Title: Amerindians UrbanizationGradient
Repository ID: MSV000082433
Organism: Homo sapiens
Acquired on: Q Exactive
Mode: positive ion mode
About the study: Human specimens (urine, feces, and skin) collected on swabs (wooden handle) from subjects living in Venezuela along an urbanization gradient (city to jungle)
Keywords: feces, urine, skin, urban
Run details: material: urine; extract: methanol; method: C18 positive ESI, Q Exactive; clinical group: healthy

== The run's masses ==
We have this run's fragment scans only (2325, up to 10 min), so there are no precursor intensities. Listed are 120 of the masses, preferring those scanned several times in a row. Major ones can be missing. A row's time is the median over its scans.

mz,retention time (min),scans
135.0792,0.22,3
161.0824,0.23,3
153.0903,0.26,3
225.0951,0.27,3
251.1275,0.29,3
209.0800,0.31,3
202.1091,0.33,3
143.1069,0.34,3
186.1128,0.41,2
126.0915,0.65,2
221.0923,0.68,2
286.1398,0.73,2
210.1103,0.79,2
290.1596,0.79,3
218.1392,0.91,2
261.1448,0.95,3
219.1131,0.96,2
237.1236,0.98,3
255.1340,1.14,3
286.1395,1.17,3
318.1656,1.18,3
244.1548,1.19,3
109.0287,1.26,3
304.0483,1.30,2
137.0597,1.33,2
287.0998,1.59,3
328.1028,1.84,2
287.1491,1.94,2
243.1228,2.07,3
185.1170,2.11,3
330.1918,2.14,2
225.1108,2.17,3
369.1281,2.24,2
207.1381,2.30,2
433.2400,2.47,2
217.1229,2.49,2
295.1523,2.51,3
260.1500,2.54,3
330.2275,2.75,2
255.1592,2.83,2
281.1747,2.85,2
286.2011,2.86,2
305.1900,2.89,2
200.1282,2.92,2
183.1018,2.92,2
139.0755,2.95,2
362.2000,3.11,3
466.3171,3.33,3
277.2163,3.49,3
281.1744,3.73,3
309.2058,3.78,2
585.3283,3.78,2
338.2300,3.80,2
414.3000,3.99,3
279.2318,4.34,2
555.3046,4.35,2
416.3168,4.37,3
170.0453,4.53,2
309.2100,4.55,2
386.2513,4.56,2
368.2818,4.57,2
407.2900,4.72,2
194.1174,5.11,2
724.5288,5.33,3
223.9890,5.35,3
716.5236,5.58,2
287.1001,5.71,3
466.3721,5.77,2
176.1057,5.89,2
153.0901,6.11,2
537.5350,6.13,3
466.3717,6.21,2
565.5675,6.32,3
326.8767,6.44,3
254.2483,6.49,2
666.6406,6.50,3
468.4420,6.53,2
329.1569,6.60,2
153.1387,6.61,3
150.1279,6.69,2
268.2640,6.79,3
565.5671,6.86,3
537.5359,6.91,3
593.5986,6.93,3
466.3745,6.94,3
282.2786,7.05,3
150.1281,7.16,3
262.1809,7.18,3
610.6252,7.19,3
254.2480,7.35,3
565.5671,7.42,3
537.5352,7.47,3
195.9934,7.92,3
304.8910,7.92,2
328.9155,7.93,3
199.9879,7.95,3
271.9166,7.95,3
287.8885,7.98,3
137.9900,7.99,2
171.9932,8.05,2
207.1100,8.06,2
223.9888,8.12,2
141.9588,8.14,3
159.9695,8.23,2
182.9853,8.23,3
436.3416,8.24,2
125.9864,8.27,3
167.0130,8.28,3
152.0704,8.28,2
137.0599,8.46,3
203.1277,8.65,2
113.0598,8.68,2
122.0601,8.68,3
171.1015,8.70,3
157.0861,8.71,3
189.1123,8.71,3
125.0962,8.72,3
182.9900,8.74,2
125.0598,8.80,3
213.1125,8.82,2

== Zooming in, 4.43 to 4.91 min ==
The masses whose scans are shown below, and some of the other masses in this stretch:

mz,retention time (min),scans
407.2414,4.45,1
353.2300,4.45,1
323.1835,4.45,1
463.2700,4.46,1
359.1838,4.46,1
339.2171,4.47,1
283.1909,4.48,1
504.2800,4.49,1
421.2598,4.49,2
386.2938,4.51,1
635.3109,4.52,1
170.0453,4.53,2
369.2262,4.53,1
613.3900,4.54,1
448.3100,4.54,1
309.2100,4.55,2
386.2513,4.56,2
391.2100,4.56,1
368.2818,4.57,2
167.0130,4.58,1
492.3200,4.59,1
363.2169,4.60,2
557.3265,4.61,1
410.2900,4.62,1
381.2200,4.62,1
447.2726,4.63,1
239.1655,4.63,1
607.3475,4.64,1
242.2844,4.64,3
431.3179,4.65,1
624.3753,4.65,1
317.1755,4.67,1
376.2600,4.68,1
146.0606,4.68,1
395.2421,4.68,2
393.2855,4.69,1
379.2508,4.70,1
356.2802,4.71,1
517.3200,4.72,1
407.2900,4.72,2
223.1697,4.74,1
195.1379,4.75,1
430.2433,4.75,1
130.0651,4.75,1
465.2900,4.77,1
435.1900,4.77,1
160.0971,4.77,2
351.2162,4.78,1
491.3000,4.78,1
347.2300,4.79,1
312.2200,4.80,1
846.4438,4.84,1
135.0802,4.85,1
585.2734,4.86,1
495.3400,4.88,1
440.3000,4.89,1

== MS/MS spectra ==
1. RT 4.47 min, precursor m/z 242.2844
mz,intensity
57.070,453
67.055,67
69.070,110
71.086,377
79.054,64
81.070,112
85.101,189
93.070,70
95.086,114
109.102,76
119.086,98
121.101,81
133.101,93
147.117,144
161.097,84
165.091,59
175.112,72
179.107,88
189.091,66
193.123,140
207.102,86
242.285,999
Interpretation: The ion is C16H36N+.

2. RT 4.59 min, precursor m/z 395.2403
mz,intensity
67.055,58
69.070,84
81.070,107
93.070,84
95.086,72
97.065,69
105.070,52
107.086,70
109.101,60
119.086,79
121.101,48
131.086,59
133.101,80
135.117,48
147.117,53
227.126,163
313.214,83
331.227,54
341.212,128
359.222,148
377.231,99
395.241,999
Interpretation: C20H36NaO6+; most likely C20H36O6 as [M+Na]+. No structure assigned.
Assigned peaks:
395.241 = precursor
377.231 = C20H34NaO5+
227.126 = C10H20NaO4+
147.117 = C11H15+
135.117 = C10H15+
133.101 = C10H13+
131.086 = C10H11+
121.101 = C9H13+
119.086 = C9H11+
109.101 = C8H13+
107.086 = C8H11+
105.070 = C8H9+
97.065 = C6H9O+
95.086 = C7H11+
93.070 = C7H9+
81.070 = C6H9+
69.070 = C5H9+
67.055 = C5H7+

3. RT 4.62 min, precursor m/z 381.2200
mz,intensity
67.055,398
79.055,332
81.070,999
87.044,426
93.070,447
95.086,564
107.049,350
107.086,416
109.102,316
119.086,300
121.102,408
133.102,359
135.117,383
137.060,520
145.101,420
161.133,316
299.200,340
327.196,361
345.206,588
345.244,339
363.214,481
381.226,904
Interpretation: Mass differences fit HCl to 345.244. Small ions: 161.133 C12H17+, 145.101 C11H13+, 135.117 C10H15+, 133.102 C10H13+, 121.102 C9H13+, 119.086 C9H11+, 109.102 C8H13+, 107.086 C8H11+, 107.049 C7H7O+, 95.086 C7H11+, 93.070 C7H9+, 87.044 C4H7O2+, 81.070 C6H9+, 79.055 C6H7+, 67.055 C5H7+. Candidate ion formulas, none certain: C21H34O4P+ 0.13. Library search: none.

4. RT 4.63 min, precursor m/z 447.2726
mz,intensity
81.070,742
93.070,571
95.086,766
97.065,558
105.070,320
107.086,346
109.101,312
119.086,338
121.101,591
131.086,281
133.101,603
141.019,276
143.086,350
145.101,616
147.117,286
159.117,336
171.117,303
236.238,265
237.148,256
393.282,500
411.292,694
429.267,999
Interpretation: Small ions: 171.117 C13H15+, 159.117 C12H15+, 147.117 C11H15+, 145.101 C11H13+, 143.086 C11H11+, 141.019 C6H5O4+, 133.101 C10H13+, 131.086 C10H11+, 121.101 C9H13+, 119.086 C9H11+, 109.101 C8H13+, 107.086 C8H11+, 105.070 C8H9+, 97.065 C6H9O+, 95.086 C7H11+, 93.070 C7H9+, 81.070 C6H9+. No confident formula. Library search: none.

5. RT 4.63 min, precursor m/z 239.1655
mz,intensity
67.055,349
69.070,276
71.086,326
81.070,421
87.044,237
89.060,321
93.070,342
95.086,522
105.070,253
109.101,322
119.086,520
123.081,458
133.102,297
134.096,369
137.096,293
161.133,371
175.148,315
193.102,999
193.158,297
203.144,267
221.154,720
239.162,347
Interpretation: The ion is C14H23O3+.
Assigned peaks:
239.162 = precursor
221.154 = C14H21O2+
203.144 = C14H19O+
193.158 = C13H21O+
175.148 = C13H19+
161.133 = C12H17+
137.096 = C9H13O+
133.102 = C10H13+
123.081 = C8H11O+
119.086 = C9H11+
109.101 = C8H13+
105.070 = C8H9+
95.086 = C7H11+
93.070 = C7H9+
87.044 = C4H7O2+
81.070 = C6H9+
71.086 = C5H11+
69.070 = C5H9+
67.055 = C5H7+

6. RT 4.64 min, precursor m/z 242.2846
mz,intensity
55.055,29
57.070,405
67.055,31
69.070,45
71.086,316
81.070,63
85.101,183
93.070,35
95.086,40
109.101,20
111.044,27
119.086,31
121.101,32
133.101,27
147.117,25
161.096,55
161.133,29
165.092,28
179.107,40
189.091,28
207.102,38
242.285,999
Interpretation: The ion is C16H36N+.
Assigned peaks:
242.285 = precursor
85.101 = C6H13+
71.086 = C5H11+
69.070 = C5H9+
57.070 = C4H9+
55.055 = C4H7+

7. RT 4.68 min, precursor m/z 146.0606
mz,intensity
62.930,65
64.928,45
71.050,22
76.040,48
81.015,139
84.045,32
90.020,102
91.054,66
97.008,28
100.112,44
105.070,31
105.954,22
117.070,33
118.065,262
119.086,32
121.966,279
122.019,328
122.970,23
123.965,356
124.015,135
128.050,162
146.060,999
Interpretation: Best ion formula, uncertain: C9H8NO+.

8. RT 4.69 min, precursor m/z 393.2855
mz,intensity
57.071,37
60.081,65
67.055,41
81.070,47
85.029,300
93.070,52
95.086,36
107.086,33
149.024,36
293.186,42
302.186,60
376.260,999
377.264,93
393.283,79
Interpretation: Best ion formula, uncertain: C21H37N4O3+.
Assigned peaks:
393.283 = precursor
376.260 = C21H34N3O3+
293.186 = C16H25N2O3+
93.070 = C7H9+
85.029 = C4H5O2+
81.070 = C6H9+
67.055 = C5H7+
60.081 = C3H10N+

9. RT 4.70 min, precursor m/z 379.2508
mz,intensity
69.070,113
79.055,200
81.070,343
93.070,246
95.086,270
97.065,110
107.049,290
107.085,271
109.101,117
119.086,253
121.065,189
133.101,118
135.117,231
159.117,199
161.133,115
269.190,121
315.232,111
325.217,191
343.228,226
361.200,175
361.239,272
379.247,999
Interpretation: Mass differences fit H2O to 361.239. Small ions: 161.133 C12H17+, 159.117 C12H15+, 135.117 C10H15+, 133.101 C10H13+, 119.086 C9H11+, 109.101 C8H13+, 107.085 C8H11+, 95.086 C7H11+, 93.070 C7H9+, 81.070 C6H9+, 79.055 C6H7+, 69.070 C5H9+. Candidate ion formulas, none certain: C22H36ClN2O+ 0.16; C23H31N4O+ 0.10; C21H36N2O2P+ 0.09. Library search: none.

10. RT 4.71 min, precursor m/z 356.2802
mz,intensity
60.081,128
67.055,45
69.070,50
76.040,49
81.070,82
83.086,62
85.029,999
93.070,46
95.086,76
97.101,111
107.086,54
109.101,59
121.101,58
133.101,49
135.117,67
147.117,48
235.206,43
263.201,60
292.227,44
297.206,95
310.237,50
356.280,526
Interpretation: Lipid: CAR 13:1 (C20H37NO4, [M+H]+).
Assigned peaks:
356.280 = precursor
310.237 = C18H32NO3+
297.206 = C17H29O4+
292.227 = C18H30NO2+
263.201 = C17H27O2+
235.206 = C16H27O+
147.117 = C11H15+
135.117 = C10H15+
133.101 = C10H13+
121.101 = C9H13+
109.101 = C8H13+
107.086 = C8H11+
97.101 = C7H13+
95.086 = C7H11+
93.070 = C7H9+
85.029 = C4H5O2+
83.086 = C6H11+
81.070 = C6H9+
76.040 = C2H6NO2+
69.070 = C5H9+
67.055 = C5H7+
60.081 = C3H10N+

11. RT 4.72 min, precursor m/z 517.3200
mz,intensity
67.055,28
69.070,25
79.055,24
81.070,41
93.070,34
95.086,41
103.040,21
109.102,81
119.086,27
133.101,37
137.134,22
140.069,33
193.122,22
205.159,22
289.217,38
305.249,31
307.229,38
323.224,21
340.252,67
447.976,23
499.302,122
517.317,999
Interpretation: Small ions: 137.134 C10H17+, 133.101 C10H13+, 119.086 C9H11+, 109.102 C8H13+, 103.040 C4H7O3+, 95.086 C7H11+, 93.070 C7H9+, 81.070 C6H9+, 79.055 C6H7+, 69.070 C5H9+, 67.055 C5H7+. No confident formula. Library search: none.

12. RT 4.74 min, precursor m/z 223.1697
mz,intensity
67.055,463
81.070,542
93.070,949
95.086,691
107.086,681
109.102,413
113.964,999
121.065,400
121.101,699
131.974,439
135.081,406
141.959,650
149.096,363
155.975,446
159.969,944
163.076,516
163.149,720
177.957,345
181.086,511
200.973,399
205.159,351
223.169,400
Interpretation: The ion is C14H23O2+.
Assigned peaks:
223.169 = precursor
205.159 = C14H21O+
163.149 = C12H19+
149.096 = C10H13O+
135.081 = C9H11O+
121.101 = C9H13+
121.065 = C8H9O+
109.102 = C8H13+
107.086 = C8H11+
95.086 = C7H11+
93.070 = C7H9+
81.070 = C6H9+
67.055 = C5H7+

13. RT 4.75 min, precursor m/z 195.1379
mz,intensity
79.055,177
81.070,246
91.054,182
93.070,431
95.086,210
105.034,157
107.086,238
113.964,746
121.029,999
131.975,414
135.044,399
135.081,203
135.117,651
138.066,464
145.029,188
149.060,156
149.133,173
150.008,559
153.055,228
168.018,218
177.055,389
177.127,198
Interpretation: Mass differences fit H2O to 177.127, CH2O2 to 149.133, C2H4O2 to 135.117. Small ions: 149.133 C11H17+, 135.117 C10H15+, 107.086 C8H11+, 95.086 C7H11+, 93.070 C7H9+, 91.054 C7H7+, 81.070 C6H9+, 79.055 C6H7+. Often a marker: 91.054 (benzyl or tropylium); isomers are possible. No confident formula. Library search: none.

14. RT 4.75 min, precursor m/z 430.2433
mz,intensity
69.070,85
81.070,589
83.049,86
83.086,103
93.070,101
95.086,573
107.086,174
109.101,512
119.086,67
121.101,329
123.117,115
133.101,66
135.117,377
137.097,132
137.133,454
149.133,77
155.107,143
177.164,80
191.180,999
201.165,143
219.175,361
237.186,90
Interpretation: C21H36NO8+; most likely C21H32O8 as [M+NH4]+. No structure assigned.
Assigned peaks:
237.186 = C15H25O2+
219.175 = C15H23O+
201.165 = C15H21+
191.180 = C14H23+
177.164 = C13H21+
155.107 = C9H15O2+
149.133 = C11H17+
137.133 = C10H17+
137.097 = C9H13O+
135.117 = C10H15+
133.101 = C10H13+
123.117 = C9H15+
121.101 = C9H13+
119.086 = C9H11+
109.101 = C8H13+
107.086 = C8H11+
95.086 = C7H11+
93.070 = C7H9+
83.086 = C6H11+
83.049 = C5H7O+
81.070 = C6H9+
69.070 = C5H9+

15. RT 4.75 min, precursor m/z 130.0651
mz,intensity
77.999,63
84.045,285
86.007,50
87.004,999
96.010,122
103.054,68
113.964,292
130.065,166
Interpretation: Best ion formula, uncertain: C9H8N+. Possibly formed in the source. Some main peaks are unassigned, so the spectrum may be mixed.

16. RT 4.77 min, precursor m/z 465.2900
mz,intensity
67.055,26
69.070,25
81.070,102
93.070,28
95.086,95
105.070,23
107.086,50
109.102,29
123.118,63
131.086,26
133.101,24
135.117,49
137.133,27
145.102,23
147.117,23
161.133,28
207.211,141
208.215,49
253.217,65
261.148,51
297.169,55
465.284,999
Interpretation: Small ions: 161.133 C12H17+, 147.117 C11H15+, 145.102 C11H13+, 137.133 C10H17+, 135.117 C10H15+, 133.101 C10H13+, 131.086 C10H11+, 123.118 C9H15+, 109.102 C8H13+, 107.086 C8H11+, 105.070 C8H9+, 95.086 C7H11+, 93.070 C7H9+, 81.070 C6H9+, 69.070 C5H9+, 67.055 C5H7+. Candidate ion formulas, none certain: C24H41N4O3S+ 0.14. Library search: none.

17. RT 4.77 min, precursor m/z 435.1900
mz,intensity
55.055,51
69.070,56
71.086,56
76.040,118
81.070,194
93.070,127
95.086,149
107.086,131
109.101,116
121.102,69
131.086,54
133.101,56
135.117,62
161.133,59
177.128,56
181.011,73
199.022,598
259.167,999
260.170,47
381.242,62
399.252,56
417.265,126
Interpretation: Small ions: 161.133 C12H17+, 135.117 C10H15+, 133.101 C10H13+, 131.086 C10H11+, 121.102 C9H13+, 109.101 C8H13+, 107.086 C8H11+, 95.086 C7H11+, 93.070 C7H9+, 81.070 C6H9+, 76.040 C2H6NO2+, 71.086 C5H11+, 69.070 C5H9+, 55.055 C4H7+. No confident formula. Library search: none.

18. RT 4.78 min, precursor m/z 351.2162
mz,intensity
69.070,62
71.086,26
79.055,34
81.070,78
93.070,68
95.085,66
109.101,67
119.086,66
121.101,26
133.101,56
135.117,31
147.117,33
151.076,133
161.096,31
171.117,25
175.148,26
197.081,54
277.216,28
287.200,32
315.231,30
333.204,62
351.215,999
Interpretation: Mass differences fit CH2O2 + H2O to 287.200, C2H2O3 to 277.216. Candidate ion formulas, none certain: C20H31O5+ 0.89. Assuming C20H31O5+: assigned product ions: 287.200 C19H27O2+, 277.216 C18H29O2+, 197.081 C10H13O4+, 175.148 C13H19+, 171.117 C13H15+, 161.096 C11H13O+, 151.076 C9H11O2+, 147.117 C11H15+, 135.117 C10H15+, 133.101 C10H13+, 121.101 C9H13+, 119.086 C9H11+, 109.101 C8H13+, 95.085 C7H11+, 93.070 C7H9+, 81.070 C6H9+, 79.055 C6H7+, 71.086 C5H11+, 69.070 C5H9+. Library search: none.

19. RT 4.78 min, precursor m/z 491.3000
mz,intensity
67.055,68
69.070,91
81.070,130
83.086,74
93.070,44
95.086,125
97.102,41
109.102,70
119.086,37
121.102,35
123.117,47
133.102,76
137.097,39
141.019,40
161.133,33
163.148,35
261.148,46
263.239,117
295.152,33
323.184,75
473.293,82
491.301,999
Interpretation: Best ion formula, uncertain: C28H43O7+. Another ion of the same compound would help confirm this.
Assigned peaks:
491.301 = precursor
473.293 = C28H41O6+
323.184 = C18H27O5+
263.239 = C18H31O+
261.148 = C16H21O3+
163.148 = C12H19+
161.133 = C12H17+
141.019 = C6H5O4+
137.097 = C9H13O+
133.102 = C10H13+
123.117 = C9H15+
121.102 = C9H13+
119.086 = C9H11+
109.102 = C8H13+
97.102 = C7H13+
95.086 = C7H11+
93.070 = C7H9+
83.086 = C6H11+
81.070 = C6H9+
69.070 = C5H9+
67.055 = C5H7+

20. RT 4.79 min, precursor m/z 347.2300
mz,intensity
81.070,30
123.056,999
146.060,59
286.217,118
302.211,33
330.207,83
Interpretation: Candidate ion formulas, none certain: C15H31N4O5+ 0.18. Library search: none.

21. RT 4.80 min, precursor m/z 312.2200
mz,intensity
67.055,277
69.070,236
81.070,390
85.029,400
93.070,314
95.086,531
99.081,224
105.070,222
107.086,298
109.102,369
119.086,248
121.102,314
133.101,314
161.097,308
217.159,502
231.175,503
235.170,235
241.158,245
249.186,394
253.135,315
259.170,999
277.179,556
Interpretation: Best ion formula, uncertain: C17H30NO4+.
Assigned peaks:
277.179 = C17H25O3+
259.170 = C17H23O2+
249.186 = C16H25O2+
241.158 = C17H21O+
235.170 = C15H23O2+
231.175 = C16H23O+
217.159 = C15H21O+
161.097 = C11H13O+
133.101 = C10H13+
121.102 = C9H13+
119.086 = C9H11+
109.102 = C8H13+
107.086 = C8H11+
105.070 = C8H9+
99.081 = C6H11O+
95.086 = C7H11+
93.070 = C7H9+
85.029 = C4H5O2+
81.070 = C6H9+
69.070 = C5H9+
67.055 = C5H7+

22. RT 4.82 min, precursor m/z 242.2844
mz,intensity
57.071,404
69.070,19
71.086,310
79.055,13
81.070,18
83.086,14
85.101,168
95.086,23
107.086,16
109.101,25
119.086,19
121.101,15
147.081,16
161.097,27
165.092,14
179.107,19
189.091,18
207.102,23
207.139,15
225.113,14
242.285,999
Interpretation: The ion is C16H36N+.
Assigned peaks:
242.285 = precursor
85.101 = C6H13+
71.086 = C5H11+
69.070 = C5H9+
57.071 = C4H9+

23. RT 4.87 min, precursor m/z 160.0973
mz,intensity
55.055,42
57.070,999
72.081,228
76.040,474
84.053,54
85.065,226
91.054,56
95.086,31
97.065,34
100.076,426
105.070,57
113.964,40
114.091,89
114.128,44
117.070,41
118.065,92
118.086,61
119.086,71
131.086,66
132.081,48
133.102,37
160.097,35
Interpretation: C7H14NO3+; most likely C7H13NO3 as [M+H]+. No structure assigned.
Assigned peaks:
160.097 = precursor
118.086 = C5H12NO2+
114.091 = C6H12NO+
100.076 = C5H10NO+
85.065 = C5H9O+
76.040 = C2H6NO2+
72.081 = C4H10N+
57.070 = C4H9+
55.055 = C4H7+
Ranked candidates for C7H13NO3 [M+H]+:
Gly-C5:0, CCCCC(=O)NCC(=O)O: 10%
Isovalerylglycine, CC(C)CC(=O)NCC(=O)O: 8%
other: 82%

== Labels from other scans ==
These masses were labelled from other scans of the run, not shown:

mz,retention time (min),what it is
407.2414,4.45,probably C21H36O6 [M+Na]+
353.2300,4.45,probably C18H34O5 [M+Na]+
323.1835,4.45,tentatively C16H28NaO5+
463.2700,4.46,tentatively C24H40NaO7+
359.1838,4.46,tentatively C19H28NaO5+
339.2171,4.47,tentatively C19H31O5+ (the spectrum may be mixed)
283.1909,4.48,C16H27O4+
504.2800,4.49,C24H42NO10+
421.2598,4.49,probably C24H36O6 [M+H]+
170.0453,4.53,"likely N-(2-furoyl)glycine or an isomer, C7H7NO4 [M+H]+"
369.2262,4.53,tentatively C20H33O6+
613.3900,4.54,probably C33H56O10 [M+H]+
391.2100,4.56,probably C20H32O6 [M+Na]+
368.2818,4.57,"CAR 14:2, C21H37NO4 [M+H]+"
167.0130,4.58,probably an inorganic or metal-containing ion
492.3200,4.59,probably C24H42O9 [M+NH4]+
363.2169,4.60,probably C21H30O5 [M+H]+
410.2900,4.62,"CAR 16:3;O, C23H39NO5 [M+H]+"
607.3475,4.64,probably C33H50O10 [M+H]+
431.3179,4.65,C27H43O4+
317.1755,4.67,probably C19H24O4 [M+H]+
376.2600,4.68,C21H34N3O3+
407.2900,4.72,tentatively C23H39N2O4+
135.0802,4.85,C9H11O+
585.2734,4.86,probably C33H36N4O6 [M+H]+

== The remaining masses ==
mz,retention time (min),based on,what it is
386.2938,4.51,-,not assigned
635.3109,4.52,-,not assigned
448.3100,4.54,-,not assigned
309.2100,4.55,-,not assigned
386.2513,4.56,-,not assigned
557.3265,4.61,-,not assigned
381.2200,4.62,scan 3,not assigned
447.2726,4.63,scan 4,not assigned
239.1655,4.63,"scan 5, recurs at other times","C14H23O3+ (perhaps background, or a peak's tail)"
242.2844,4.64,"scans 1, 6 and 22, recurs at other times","probably C16H36N+ (perhaps background, or a peak's tail)"
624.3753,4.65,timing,probably [M+NH4]+ of the molecule that gives 607.3475 (C33H50O10)
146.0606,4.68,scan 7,tentatively C9H8NO+
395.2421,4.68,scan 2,probably C20H36O6 [M+Na]+
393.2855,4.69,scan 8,tentatively C21H37N4O3+
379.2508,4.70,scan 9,not assigned
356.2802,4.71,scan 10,"CAR 13:1, C20H37NO4 [M+H]+"
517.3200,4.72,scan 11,not assigned
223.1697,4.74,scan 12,C14H23O2+
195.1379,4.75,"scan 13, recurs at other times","not assigned (perhaps background, or a peak's tail)"
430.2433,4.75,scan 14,probably C21H32O8 [M+NH4]+
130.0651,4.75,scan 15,tentatively C9H8N+ (the spectrum may be mixed)
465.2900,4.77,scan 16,not assigned
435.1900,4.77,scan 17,not assigned
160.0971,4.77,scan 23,probably C7H13NO3 [M+H]+
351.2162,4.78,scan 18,not assigned
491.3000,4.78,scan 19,tentatively C28H43O7+
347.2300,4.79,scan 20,not assigned
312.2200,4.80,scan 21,tentatively C17H30NO4+
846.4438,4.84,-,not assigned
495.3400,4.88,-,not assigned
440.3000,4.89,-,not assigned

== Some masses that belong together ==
- At 4.64 min, 2 masses probably come from one molecule, C33H50O10: 607.3475 [M+H]+ and 624.3753 [M+NH4]+.